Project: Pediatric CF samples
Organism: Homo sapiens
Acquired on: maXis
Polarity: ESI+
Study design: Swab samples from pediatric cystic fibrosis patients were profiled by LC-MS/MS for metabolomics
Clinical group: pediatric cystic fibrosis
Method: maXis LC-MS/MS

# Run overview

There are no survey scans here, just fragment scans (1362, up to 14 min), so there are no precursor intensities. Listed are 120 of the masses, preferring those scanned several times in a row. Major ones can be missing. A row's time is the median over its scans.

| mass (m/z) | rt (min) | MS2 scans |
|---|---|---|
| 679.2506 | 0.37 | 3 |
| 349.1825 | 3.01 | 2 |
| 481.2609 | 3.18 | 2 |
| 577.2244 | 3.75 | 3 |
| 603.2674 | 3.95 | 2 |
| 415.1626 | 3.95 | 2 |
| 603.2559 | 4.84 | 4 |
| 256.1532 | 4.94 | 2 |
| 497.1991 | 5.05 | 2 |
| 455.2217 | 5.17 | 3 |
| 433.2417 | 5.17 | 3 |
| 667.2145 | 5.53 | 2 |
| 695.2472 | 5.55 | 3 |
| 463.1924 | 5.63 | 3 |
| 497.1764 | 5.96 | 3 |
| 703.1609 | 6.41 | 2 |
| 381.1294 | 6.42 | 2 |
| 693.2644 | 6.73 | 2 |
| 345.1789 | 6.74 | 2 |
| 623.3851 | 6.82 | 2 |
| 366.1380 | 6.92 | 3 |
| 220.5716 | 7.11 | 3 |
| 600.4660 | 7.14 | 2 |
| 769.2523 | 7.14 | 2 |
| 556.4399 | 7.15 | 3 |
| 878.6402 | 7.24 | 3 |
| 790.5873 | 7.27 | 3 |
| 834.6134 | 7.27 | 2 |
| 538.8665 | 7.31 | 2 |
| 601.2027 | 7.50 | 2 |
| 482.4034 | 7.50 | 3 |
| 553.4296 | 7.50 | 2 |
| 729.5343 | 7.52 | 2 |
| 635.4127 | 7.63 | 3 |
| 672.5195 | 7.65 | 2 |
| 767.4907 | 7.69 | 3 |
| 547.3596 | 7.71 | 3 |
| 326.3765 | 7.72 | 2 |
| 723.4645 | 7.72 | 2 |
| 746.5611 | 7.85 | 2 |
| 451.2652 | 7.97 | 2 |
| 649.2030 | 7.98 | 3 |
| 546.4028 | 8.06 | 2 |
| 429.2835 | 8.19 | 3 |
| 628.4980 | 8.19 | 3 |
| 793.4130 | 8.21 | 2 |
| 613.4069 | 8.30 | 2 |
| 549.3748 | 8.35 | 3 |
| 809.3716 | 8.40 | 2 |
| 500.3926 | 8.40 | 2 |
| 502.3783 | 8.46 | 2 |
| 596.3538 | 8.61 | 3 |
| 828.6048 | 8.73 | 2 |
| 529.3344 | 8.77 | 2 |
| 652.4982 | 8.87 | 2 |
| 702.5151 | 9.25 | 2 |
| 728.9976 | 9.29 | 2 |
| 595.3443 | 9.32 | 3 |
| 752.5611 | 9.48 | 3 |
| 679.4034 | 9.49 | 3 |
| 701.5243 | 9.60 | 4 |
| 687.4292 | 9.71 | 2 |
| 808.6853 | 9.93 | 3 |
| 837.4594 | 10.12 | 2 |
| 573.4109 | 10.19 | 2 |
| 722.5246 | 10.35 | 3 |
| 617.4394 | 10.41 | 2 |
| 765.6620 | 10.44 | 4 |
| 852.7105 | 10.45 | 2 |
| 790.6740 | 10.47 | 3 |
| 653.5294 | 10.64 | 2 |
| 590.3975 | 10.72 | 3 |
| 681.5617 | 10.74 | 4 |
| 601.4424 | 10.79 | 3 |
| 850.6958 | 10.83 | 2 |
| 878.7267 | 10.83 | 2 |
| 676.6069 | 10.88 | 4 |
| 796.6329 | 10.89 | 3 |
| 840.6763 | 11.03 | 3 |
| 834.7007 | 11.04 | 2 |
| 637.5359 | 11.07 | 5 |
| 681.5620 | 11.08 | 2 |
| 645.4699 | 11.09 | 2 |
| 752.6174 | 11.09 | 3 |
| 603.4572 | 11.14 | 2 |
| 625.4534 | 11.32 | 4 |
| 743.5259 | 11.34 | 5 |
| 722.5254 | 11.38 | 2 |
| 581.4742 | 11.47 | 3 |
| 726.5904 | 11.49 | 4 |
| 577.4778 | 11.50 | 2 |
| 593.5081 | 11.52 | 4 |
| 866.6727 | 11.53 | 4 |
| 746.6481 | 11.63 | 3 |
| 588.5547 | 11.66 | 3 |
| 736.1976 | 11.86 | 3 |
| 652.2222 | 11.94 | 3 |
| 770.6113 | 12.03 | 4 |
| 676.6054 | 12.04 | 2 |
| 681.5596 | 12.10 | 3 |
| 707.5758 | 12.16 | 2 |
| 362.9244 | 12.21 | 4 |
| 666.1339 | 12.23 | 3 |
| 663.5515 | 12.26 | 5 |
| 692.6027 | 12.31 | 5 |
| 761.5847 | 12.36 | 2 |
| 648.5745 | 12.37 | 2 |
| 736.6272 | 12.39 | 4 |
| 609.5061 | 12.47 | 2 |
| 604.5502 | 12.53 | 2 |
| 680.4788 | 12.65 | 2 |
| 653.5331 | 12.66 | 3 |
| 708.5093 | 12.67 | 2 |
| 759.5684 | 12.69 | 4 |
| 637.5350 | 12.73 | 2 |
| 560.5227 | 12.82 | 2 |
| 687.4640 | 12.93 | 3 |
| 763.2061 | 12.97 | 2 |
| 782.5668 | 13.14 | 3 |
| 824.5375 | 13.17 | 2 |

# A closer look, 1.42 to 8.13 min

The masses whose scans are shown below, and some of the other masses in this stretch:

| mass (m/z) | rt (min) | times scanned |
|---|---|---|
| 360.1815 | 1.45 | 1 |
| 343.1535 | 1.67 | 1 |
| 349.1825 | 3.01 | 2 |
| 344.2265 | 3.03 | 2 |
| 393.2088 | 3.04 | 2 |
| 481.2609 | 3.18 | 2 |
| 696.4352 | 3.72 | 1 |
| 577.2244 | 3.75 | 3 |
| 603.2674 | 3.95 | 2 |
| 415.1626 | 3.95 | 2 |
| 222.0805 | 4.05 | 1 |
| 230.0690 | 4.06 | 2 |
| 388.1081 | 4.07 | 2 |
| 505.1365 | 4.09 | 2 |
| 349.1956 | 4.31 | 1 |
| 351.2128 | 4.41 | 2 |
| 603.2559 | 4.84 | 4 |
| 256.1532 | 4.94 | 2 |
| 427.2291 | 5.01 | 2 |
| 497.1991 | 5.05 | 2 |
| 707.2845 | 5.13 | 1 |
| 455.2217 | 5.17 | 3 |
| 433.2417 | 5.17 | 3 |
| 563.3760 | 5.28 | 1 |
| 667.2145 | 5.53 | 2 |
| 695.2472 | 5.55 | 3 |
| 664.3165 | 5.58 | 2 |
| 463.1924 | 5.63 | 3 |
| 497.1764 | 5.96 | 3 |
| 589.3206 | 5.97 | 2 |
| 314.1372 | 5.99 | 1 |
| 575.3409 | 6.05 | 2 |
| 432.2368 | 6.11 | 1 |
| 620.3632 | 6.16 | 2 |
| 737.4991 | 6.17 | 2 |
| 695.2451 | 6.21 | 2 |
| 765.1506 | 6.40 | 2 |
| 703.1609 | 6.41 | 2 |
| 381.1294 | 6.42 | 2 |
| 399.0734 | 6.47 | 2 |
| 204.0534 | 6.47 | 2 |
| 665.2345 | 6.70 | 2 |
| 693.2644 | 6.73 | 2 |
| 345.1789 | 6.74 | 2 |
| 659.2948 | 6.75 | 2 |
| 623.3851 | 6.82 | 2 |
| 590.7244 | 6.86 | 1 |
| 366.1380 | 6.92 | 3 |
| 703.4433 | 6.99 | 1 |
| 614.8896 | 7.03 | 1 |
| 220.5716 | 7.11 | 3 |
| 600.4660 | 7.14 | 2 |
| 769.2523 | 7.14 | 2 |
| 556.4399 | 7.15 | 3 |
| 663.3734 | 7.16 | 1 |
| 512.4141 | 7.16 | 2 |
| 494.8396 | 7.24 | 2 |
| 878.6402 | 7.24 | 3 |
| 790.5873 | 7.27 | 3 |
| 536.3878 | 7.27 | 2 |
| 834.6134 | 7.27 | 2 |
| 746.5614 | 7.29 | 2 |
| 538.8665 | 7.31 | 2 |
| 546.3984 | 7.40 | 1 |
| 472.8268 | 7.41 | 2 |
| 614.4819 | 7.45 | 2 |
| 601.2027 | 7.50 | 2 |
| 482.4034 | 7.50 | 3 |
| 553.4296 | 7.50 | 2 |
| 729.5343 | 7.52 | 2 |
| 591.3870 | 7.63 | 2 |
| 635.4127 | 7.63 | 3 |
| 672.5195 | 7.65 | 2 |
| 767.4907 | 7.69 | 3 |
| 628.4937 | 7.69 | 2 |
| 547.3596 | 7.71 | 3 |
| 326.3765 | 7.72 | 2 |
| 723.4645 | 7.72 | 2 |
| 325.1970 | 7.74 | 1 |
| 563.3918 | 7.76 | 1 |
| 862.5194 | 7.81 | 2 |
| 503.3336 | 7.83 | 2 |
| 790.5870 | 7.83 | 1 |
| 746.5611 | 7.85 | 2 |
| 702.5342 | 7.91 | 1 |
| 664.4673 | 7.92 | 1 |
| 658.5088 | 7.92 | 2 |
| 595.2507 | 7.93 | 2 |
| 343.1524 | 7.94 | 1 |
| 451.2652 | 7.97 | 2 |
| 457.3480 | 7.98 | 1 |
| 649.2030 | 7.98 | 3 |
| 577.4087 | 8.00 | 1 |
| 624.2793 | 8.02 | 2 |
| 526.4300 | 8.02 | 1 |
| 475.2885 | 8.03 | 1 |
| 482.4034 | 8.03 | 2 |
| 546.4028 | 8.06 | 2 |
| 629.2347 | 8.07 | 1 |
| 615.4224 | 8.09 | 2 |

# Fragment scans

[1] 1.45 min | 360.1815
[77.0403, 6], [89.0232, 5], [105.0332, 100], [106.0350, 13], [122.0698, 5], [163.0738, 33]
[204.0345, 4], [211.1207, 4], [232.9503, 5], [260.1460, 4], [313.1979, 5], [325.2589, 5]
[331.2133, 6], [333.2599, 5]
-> Ion formula probably C20H26NO5+. A better scan would help confirm this.
Fragment ions:
  89.0232: C3H5O3+
  105.0332: C7H5O+

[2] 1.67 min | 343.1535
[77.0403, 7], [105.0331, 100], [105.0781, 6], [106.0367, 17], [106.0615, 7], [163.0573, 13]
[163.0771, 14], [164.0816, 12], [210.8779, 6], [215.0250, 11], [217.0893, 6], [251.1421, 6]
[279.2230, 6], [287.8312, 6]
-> Likely formula C20H22O5 ([M+H]+, ion C20H23O5+).
Possible structures for C20H22O5 [M+H]+ (probability):
  Di(propylene glycol) dibenzoate, CC(COCC(C)OC(=O)c1ccccc1)OC(=O)c1ccccc1 (43%)
  2-(2-benzoyloxypropoxy)propyl benzoate, CC(COC(=O)c1ccccc1)OCC(C)OC(=O)c1ccccc1 (11%)
  none of these (46%)
Fragment ions:
  105.0331: C7H5O+
  251.1421: C18H19O+

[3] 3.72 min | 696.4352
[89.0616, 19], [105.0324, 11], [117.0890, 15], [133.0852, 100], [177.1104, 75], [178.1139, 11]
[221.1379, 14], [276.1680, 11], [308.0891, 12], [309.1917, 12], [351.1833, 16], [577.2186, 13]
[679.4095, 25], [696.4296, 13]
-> [M+NH4]+ of C30H62O16: HO-PEG15-OH, OCCOCCOCCOCCOCCOCCOCCOCCOCCOCCOCCOCCOCCOCCOCCO.
Possible structures for C30H62O16 [M+NH4]+ (probability):
  HO-PEG15-OH, OCCOCCOCCOCCOCCOCCOCCOCCOCCOCCOCCOCCOCCOCCOCCO (99%)
  none of these (1%)
Fragment ions:
  105.0324: C7H5O+
  133.0852: C6H13O3+ (piece *CCOCCOCCO)
  221.1379: C10H21O5+ (piece *CCOCCOCCOCCOCCO)
  308.0891: C15H16O7+•
  309.1917: C17H27NO4+•
  351.1833: C22H25NO3+•
  679.4095: C30H63O16+
  696.4296: C30H66NO16+ precursor

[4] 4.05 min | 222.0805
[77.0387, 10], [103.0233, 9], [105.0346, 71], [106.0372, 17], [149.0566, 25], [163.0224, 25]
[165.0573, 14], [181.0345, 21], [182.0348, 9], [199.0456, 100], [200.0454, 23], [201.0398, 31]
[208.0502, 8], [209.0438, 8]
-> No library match. No confident formula. Low-mass fragments fit 77.0387 C6H5+.

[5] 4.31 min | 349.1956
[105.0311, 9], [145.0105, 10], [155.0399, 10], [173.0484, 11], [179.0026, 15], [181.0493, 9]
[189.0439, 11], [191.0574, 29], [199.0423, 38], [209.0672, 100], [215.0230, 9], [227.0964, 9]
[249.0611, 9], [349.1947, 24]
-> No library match. No confident formula.

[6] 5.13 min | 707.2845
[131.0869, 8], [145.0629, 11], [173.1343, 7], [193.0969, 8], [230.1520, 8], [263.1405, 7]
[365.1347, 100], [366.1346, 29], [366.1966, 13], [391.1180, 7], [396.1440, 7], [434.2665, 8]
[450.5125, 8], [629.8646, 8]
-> Level 4: C33H36F2N10O6 | [M+H]+.
Fragment ions:
  131.0869: C7H12FO+

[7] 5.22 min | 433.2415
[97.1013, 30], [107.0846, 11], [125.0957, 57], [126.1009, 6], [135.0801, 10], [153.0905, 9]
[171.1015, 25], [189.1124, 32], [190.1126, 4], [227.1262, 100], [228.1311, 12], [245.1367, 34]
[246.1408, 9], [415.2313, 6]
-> Ion formula probably C21H37O9+.
Fragment ions:
  97.1013: C7H13+
  107.0846: C8H11+
  125.0957: C8H13O+
  135.0801: C9H11O+
  153.0905: C9H13O2+
  171.1015: C9H15O3+
  189.1124: C9H17O4+
  227.1262: C12H19O4+
  245.1367: C12H21O5+
  415.2313: C21H35O8+

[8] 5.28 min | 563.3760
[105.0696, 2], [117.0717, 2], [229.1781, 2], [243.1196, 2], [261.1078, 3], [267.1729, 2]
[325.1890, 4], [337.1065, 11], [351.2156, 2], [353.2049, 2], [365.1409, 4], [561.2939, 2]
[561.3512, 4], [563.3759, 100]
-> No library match. No confident formula. Low-mass fragments fit 105.0696 C8H9+.

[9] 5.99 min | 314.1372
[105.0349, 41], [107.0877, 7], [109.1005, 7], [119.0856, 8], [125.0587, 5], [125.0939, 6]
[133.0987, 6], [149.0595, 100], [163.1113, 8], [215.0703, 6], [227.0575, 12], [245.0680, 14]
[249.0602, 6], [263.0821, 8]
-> Composition C18H20NO4+; not identified further.
Fragment ions:
  109.1005: C8H13+
  119.0856: C9H11+
  125.0587: C7H9O2+
  149.0595: C9H9O2+
  163.1113: C11H15O+
  215.0703: C13H11O3+
  227.0575: C13H9NO3+•
  245.0680: C13H11NO4+•

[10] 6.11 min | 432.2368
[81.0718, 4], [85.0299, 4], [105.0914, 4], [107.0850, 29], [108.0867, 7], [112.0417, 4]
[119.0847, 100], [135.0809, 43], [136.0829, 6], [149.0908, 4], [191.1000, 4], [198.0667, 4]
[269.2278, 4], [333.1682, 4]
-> Composition C24H34NO6+; not identified further.
Fragment ions:
  105.0914: C5H13O2+
  107.0850: C8H11+
  119.0847: C9H11+
  135.0809: C9H11O+

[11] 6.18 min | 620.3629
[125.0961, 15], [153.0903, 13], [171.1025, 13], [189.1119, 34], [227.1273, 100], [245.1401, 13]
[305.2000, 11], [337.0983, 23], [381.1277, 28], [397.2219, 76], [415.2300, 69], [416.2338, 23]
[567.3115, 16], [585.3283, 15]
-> Composition C30H54NO12+; not identified further.
Fragment ions:
  125.0961: C8H13O+
  153.0903: C9H13O2+
  189.1119: C9H17O4+
  227.1273: C12H19O4+
  245.1401: C15H19NO2+•
  337.0983: C12H19NO10+•
  397.2219: C21H33O7+
  415.2300: C21H35O8+
  585.3283: C30H49O11+

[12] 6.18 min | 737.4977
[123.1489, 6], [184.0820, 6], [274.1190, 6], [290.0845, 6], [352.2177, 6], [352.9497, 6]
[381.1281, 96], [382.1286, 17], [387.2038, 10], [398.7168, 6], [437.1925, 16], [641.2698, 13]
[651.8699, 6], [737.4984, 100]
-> Ion formula probably C36H74NaO13+. This ion alone may not settle the call.

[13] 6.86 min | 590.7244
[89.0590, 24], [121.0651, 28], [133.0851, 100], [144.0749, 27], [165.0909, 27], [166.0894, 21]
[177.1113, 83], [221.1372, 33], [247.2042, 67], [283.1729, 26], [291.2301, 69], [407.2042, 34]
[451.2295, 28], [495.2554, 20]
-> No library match. No confident formula. Low-mass fragments fit 121.0651 C8H9O+, 89.0590 C4H9O2+.

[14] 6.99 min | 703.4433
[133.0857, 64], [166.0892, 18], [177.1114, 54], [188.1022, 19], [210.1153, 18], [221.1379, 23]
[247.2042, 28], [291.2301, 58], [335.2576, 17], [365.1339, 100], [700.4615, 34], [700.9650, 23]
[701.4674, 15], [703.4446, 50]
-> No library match. No confident formula. Low-mass fragments fit 133.0857 C6H13O3+.

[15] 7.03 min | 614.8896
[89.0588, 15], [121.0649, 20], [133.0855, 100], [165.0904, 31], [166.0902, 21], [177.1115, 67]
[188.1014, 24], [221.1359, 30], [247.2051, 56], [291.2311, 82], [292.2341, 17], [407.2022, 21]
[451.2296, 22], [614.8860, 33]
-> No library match. No confident formula. Low-mass fragments fit 133.0855 C6H13O3+, 121.0649 C8H9O+, 89.0588 C4H9O2+.

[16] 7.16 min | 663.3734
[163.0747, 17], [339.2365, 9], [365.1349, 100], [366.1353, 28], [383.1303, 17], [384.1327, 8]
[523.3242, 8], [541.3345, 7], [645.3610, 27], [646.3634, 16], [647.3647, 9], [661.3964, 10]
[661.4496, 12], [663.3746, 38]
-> Level 4: C40H49F3N2O3 | [M+H]+.
Fragment ions:
  163.0747: C10H11O2+
  645.3610: C40H48F3N2O2+
  663.3746: C40H50F3N2O3+ precursor

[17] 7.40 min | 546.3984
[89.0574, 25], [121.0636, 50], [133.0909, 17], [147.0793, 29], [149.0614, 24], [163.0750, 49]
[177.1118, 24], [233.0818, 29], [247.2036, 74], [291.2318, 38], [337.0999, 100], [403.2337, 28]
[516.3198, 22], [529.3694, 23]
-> Likely formula C29H52O8 ([M+NH4]+, ion C29H56NO8+).

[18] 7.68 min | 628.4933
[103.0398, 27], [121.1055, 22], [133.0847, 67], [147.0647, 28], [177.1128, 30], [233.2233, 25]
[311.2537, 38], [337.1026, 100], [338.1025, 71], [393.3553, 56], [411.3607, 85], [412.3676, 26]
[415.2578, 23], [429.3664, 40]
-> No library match. No confident formula.

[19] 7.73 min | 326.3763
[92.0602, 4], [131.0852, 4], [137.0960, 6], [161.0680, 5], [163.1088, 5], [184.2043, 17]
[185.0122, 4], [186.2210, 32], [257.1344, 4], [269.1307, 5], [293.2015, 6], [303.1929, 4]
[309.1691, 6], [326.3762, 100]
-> [M]+ of C22H48N: Didecyl-dimethylammonium, CCCCCCCCCC[N+](C)(C)CCCCCCCCCC, or an isomer much like it.

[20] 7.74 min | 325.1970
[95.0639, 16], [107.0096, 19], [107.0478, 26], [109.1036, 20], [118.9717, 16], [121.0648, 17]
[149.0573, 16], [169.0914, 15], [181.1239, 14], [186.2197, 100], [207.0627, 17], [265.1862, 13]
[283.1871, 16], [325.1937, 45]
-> Composition C16H30NaO5+; not identified further. This ion alone may not settle the call. Much of the strong signal is not assigned to this ion.

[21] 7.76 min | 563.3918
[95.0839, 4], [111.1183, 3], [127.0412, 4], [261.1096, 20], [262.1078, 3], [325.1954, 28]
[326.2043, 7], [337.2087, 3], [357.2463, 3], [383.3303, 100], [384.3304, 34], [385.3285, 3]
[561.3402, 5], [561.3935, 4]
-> Likely formula C33H54O7 ([M+H]+, ion C33H55O7+).
Fragment ions:
  383.3303: C27H43O+

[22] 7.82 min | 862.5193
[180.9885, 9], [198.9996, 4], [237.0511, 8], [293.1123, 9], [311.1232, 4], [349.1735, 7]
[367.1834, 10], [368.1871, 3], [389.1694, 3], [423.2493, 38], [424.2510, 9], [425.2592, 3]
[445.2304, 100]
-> Ion formula probably C40H82NO14P2+. This ion alone may not settle the call.
Fragment ions:
  180.9885: C4H6O6P+
  198.9996: C4H8O7P+
  237.0511: C8H14O6P+
  311.1232: C12H24O7P+
  423.2493: C20H40O7P+

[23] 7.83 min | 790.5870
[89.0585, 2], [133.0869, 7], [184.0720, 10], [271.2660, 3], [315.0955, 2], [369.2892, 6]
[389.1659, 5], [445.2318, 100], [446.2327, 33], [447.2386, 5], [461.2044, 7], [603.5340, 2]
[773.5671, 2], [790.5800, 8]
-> Ion formula probably C39H84NO14+. This spectrum alone may not be enough to confirm it. Much of the strong signal is not assigned to this ion.

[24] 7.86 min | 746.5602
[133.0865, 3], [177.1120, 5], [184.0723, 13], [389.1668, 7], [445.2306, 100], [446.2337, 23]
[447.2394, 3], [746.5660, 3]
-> Ion formula probably C37H80NO13+. Much of the strong signal is not assigned to this ion.

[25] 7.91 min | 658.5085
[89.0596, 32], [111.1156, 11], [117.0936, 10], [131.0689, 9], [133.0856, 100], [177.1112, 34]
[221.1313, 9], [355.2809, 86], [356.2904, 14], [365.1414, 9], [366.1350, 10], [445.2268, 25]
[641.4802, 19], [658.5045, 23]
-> [M+NH4]+ of C33H68O11; a weak lead is C13-Alcohol-10-ethoxylate, CCCCCCCCCCCCCOCCOCCOCCOCCOCCOCCOCCOCCOCCOCCO or something close to it. Class: Organooxygen compounds.
Fragment ions:
  89.0596: C4H9O2+
  111.1156: C8H15+
  131.0689: C6H11O3+
  133.0856: C6H13O3+
  177.1112: C8H17O4+
  221.1313: C17H17+
  641.4802: C33H69O11+
  658.5045: C33H72NO11+ precursor

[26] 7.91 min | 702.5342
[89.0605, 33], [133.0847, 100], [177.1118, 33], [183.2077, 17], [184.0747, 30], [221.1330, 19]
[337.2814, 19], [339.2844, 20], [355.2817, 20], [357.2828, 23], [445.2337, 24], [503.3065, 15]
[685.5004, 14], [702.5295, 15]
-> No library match. No confident formula.

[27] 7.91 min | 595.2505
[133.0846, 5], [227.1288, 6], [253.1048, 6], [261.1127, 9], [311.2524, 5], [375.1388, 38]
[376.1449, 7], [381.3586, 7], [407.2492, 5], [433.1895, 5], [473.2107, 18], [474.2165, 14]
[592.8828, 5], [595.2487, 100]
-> Ion formula probably C31H40NaO10+. A better scan would help confirm this.
Fragment ions:
  133.0846: C6H13O3+
  253.1048: C11H18NaO5+
  261.1127: C15H17O4+
  375.1388: C18H24NaO7+
  473.2107: C24H34NaO8+
  595.2487: C31H40NaO10+ precursor

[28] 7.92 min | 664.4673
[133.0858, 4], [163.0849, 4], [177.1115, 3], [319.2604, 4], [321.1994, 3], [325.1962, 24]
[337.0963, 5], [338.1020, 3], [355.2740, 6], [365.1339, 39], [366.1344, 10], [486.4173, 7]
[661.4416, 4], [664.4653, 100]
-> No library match. No confident formula. Low-mass fragments fit 133.0858 C6H13O3+.

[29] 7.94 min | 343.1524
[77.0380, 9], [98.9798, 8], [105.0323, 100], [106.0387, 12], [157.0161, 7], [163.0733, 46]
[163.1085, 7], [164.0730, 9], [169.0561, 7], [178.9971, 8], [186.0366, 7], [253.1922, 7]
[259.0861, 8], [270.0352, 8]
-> Tentatively Di(propylene glycol) dibenzoate, CC(COCC(C)OC(=O)c1ccccc1)OC(=O)c1ccccc1 (C20H22O5, [M+H]+).
Possible structures for C20H22O5 [M+H]+ (probability):
  Di(propylene glycol) dibenzoate, CC(COCC(C)OC(=O)c1ccccc1)OC(=O)c1ccccc1 (57%)
  3-(2-benzoyloxypropoxy)propyl benzoate, CC(COCCCOC(=O)c1ccccc1)OC(=O)c1ccccc1 (18%)
  2-(2-benzoyloxypropoxy)propyl benzoate, CC(COC(=O)c1ccccc1)OCC(C)OC(=O)c1ccccc1 (15%)
  none of these (10%)
Fragment ions:
  77.0380: C6H5+
  105.0323: C7H5O+

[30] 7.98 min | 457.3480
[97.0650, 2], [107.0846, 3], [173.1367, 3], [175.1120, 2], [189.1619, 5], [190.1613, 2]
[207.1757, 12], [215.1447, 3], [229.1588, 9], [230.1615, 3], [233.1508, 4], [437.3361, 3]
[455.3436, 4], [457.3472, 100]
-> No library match. No confident formula. Low-mass fragments fit 107.0846 C8H11+, 97.0650 C6H9O+.

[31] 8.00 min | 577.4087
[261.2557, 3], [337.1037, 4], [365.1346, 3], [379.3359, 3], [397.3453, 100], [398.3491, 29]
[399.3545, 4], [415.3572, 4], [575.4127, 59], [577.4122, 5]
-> Ion formula probably C34H57O7+. A better scan would help confirm this.
Possible structures for C34H56O7 [M+H]+ (probability):
  CC(C)C(C)CCC(C)C1CCC2C3CC=C4CC(OC5OC(CO)C(O)C(O)C5O)CCC4(C)C3C(=O)CC12C (11%)
  CC1CCC2(CC3CC4C5CCC6CC(OC7OC(CO)C(O)C(O)C7O)CCC6(C)C5CCC4(C)C3C2C)OC1 (7%)
  none of these (82%)
Fragment ions:
  397.3453: C28H45O+
  577.4122: C34H57O7+ precursor

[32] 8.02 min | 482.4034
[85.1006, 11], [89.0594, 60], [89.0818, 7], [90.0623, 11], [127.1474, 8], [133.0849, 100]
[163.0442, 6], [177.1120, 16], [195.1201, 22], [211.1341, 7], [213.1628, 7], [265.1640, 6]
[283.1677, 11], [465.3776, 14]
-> Likely formula C25H52O7 ([M+NH4]+, ion C25H56NO7+). Class: Organooxygen compounds. A better scan would help confirm this.
Possible structures for C25H52O7 [M+NH4]+ (probability):
  CCCCCCCCCCCCCOCCOCCOCCOCCOCCOCCO (45%)
  none of these (55%)
Fragment ions:
  85.1006: C6H13+
  127.1474: C9H19+
  213.1628: C16H21+
  265.1640: C12H25O6+
  465.3776: C25H53O7+

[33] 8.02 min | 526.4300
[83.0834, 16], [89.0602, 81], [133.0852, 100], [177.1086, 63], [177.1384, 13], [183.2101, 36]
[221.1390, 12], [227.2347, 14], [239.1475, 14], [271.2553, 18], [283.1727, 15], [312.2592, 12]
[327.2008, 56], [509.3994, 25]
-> Ion formula probably C27H60NO8+.
Fragment ions:
  183.2101: C13H27+
  239.1475: C10H23O6+
  327.2008: C14H31O8+

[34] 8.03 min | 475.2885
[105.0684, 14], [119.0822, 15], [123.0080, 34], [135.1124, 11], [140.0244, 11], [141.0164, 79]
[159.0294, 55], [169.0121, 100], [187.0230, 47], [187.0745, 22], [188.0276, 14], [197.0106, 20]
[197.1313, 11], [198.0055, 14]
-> Composition C24H43O9+; not identified further. A better scan would help confirm this.

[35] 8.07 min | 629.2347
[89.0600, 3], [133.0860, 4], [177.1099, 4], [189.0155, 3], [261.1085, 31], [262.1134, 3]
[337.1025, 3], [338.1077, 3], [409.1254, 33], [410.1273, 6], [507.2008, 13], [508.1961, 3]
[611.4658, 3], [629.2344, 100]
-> Ion formula probably C34H38NaO10+.
Fragment ions:
  189.0155: C8H6NaO4+
  261.1085: C13H18NaO4+
  337.1025: C18H18NaO5+
  507.2008: C29H31O8+
  629.2344: C34H38NaO10+ precursor

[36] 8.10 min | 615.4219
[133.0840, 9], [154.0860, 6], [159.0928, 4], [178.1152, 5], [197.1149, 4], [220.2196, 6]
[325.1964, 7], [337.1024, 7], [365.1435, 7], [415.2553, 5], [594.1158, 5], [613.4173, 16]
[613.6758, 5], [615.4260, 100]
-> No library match. No confident formula. Low-mass fragments fit 154.0860 C8H12NO2+.

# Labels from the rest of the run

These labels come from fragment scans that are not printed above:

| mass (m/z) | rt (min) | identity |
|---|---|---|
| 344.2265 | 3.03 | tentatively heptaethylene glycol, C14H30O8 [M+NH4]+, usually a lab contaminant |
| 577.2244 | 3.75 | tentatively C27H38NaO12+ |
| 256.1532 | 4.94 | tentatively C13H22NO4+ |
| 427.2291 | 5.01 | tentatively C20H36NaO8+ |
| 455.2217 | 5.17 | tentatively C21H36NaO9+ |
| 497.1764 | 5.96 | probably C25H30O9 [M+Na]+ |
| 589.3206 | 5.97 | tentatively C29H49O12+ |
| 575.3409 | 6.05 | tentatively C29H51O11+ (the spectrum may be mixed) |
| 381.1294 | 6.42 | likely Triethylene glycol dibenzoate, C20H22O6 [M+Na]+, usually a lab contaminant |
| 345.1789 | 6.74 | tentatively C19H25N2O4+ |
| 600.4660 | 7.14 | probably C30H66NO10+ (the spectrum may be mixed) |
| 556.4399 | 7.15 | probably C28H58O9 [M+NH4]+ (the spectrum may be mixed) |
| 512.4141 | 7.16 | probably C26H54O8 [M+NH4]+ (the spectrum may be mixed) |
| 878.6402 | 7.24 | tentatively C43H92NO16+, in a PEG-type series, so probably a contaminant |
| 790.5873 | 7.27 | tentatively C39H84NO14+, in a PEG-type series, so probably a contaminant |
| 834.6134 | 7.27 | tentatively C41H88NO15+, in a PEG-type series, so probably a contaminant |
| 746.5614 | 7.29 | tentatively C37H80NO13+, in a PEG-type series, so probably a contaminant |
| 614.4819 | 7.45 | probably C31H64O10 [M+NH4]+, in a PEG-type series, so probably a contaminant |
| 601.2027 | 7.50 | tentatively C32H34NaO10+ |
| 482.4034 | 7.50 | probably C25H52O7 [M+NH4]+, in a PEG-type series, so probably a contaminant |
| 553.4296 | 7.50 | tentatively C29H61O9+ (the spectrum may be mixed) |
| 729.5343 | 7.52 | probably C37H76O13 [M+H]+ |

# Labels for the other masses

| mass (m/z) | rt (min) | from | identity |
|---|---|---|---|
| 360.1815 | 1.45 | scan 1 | tentatively C20H26NO5+ |
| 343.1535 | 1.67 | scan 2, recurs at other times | probably C20H22O5 [M+H]+ (perhaps background, or a peak's tail) |
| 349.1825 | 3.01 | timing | probably [M+Na]+ of the molecule that gives 344.2265 (tentatively heptaethylene glycol), usually a lab contaminant |
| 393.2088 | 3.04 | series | probably a PEG-type polymer or detergent, in a series with steps of C2H4O |
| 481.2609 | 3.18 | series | probably a PEG-type polymer or detergent, in a series with steps of C2H4O |
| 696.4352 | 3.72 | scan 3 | HO-PEG15-OH, C30H62O16 [M+NH4]+, usually a lab contaminant |
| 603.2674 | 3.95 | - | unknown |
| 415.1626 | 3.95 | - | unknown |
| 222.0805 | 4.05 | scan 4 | unknown |
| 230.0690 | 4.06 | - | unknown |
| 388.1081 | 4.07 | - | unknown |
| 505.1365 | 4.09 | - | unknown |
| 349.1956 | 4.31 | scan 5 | unknown |
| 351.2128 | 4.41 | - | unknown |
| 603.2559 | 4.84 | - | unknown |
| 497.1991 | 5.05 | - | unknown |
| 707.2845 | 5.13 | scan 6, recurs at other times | probably C33H36F2N10O6 [M+H]+ (perhaps background, or a peak's tail) |
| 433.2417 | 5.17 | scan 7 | tentatively C21H37O9+ |
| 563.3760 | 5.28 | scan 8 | unknown |
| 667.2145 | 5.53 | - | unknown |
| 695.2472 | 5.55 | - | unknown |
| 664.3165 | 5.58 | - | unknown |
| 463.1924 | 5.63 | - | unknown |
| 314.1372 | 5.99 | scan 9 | C18H20NO4+ |
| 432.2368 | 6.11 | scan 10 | C24H34NO6+ |
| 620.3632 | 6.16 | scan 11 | C30H54NO12+ |
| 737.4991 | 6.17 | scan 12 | tentatively C36H74NaO13+ |
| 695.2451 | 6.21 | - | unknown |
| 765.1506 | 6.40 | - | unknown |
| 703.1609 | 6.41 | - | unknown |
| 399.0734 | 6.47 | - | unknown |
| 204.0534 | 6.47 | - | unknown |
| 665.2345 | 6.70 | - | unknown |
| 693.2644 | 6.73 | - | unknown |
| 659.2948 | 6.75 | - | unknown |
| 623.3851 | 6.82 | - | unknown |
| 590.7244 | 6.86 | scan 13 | unknown |
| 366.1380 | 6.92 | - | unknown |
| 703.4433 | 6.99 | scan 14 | unknown |
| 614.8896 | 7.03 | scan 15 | unknown |
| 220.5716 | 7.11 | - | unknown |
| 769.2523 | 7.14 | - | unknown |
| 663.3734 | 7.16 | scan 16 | probably C40H49F3N2O3 [M+H]+ |
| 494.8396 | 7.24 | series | probably a PEG-type polymer or detergent, in a series with steps of C2H4O |
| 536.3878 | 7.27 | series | probably a PEG-type polymer or detergent, in a series with steps of C2H4O |
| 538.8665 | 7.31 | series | probably a PEG-type polymer or detergent, in a series with steps of C2H4O |
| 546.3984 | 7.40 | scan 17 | probably C29H52O8 [M+NH4]+ |
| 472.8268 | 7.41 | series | probably a PEG-type polymer or detergent, in a series with steps of C2H4O |
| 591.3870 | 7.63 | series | probably a PEG-type polymer or detergent, in a series with steps of C2H4O |
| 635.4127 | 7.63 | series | probably a PEG-type polymer or detergent, in a series with steps of C2H4O |
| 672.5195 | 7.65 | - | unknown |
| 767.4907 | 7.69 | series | probably a PEG-type polymer or detergent, in a series with steps of C2H4O |
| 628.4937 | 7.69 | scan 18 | unknown |
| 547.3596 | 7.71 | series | probably a PEG-type polymer or detergent, in a series with steps of C2H4O |
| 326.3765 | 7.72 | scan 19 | likely Didecyl-dimethylammonium or an isomer, C22H48N [M]+, usually a lab contaminant |
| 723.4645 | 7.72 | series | probably a PEG-type polymer or detergent, in a series with steps of C2H4O |
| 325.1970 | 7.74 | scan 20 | probably C16H30NaO5+ (the spectrum may be mixed) |
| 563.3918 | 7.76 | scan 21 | probably C33H54O7 [M+H]+ |
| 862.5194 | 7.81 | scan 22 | tentatively C40H82NO14P2+ |
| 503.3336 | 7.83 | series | probably a PEG-type polymer or detergent, in a series with steps of C2H4O |
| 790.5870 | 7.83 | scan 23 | tentatively C39H84NO14+ (the spectrum may be mixed), in a PEG-type series, so probably a contaminant |
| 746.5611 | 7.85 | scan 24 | tentatively C37H80NO13+ (the spectrum may be mixed), in a PEG-type series, so probably a contaminant |
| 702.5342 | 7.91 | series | probably a PEG-type polymer or detergent, in a series with steps of C2H4O |
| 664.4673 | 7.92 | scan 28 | unknown |
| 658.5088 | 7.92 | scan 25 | tentatively C13-Alcohol-10-ethoxylate or an isomer, C33H68O11 [M+NH4]+, usually a lab contaminant |
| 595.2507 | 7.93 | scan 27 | tentatively C31H40NaO10+ |
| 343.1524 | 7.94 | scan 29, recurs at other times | tentatively Di(propylene glycol) dibenzoate, C20H22O5 [M+H]+, usually a lab contaminant (perhaps background, or a peak's tail) |
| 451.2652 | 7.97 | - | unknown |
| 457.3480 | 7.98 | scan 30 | unknown |
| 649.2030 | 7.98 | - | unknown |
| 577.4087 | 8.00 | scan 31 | tentatively C34H57O7+ |
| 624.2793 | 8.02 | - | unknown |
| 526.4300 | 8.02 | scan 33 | tentatively C27H60NO8+ |
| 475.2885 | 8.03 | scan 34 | probably C24H43O9+ |
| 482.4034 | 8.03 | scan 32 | probably C25H52O7 [M+NH4]+ |
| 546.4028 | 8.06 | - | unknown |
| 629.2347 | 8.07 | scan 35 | tentatively C34H38NaO10+ |
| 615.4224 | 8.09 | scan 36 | unknown |

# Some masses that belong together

- At 3.03 min, 2 masses probably come from one molecule, tentatively heptaethylene glycol (C14H30O8), usually a lab contaminant: 344.2265 [M+NH4]+ and 349.1825 [M+Na]+.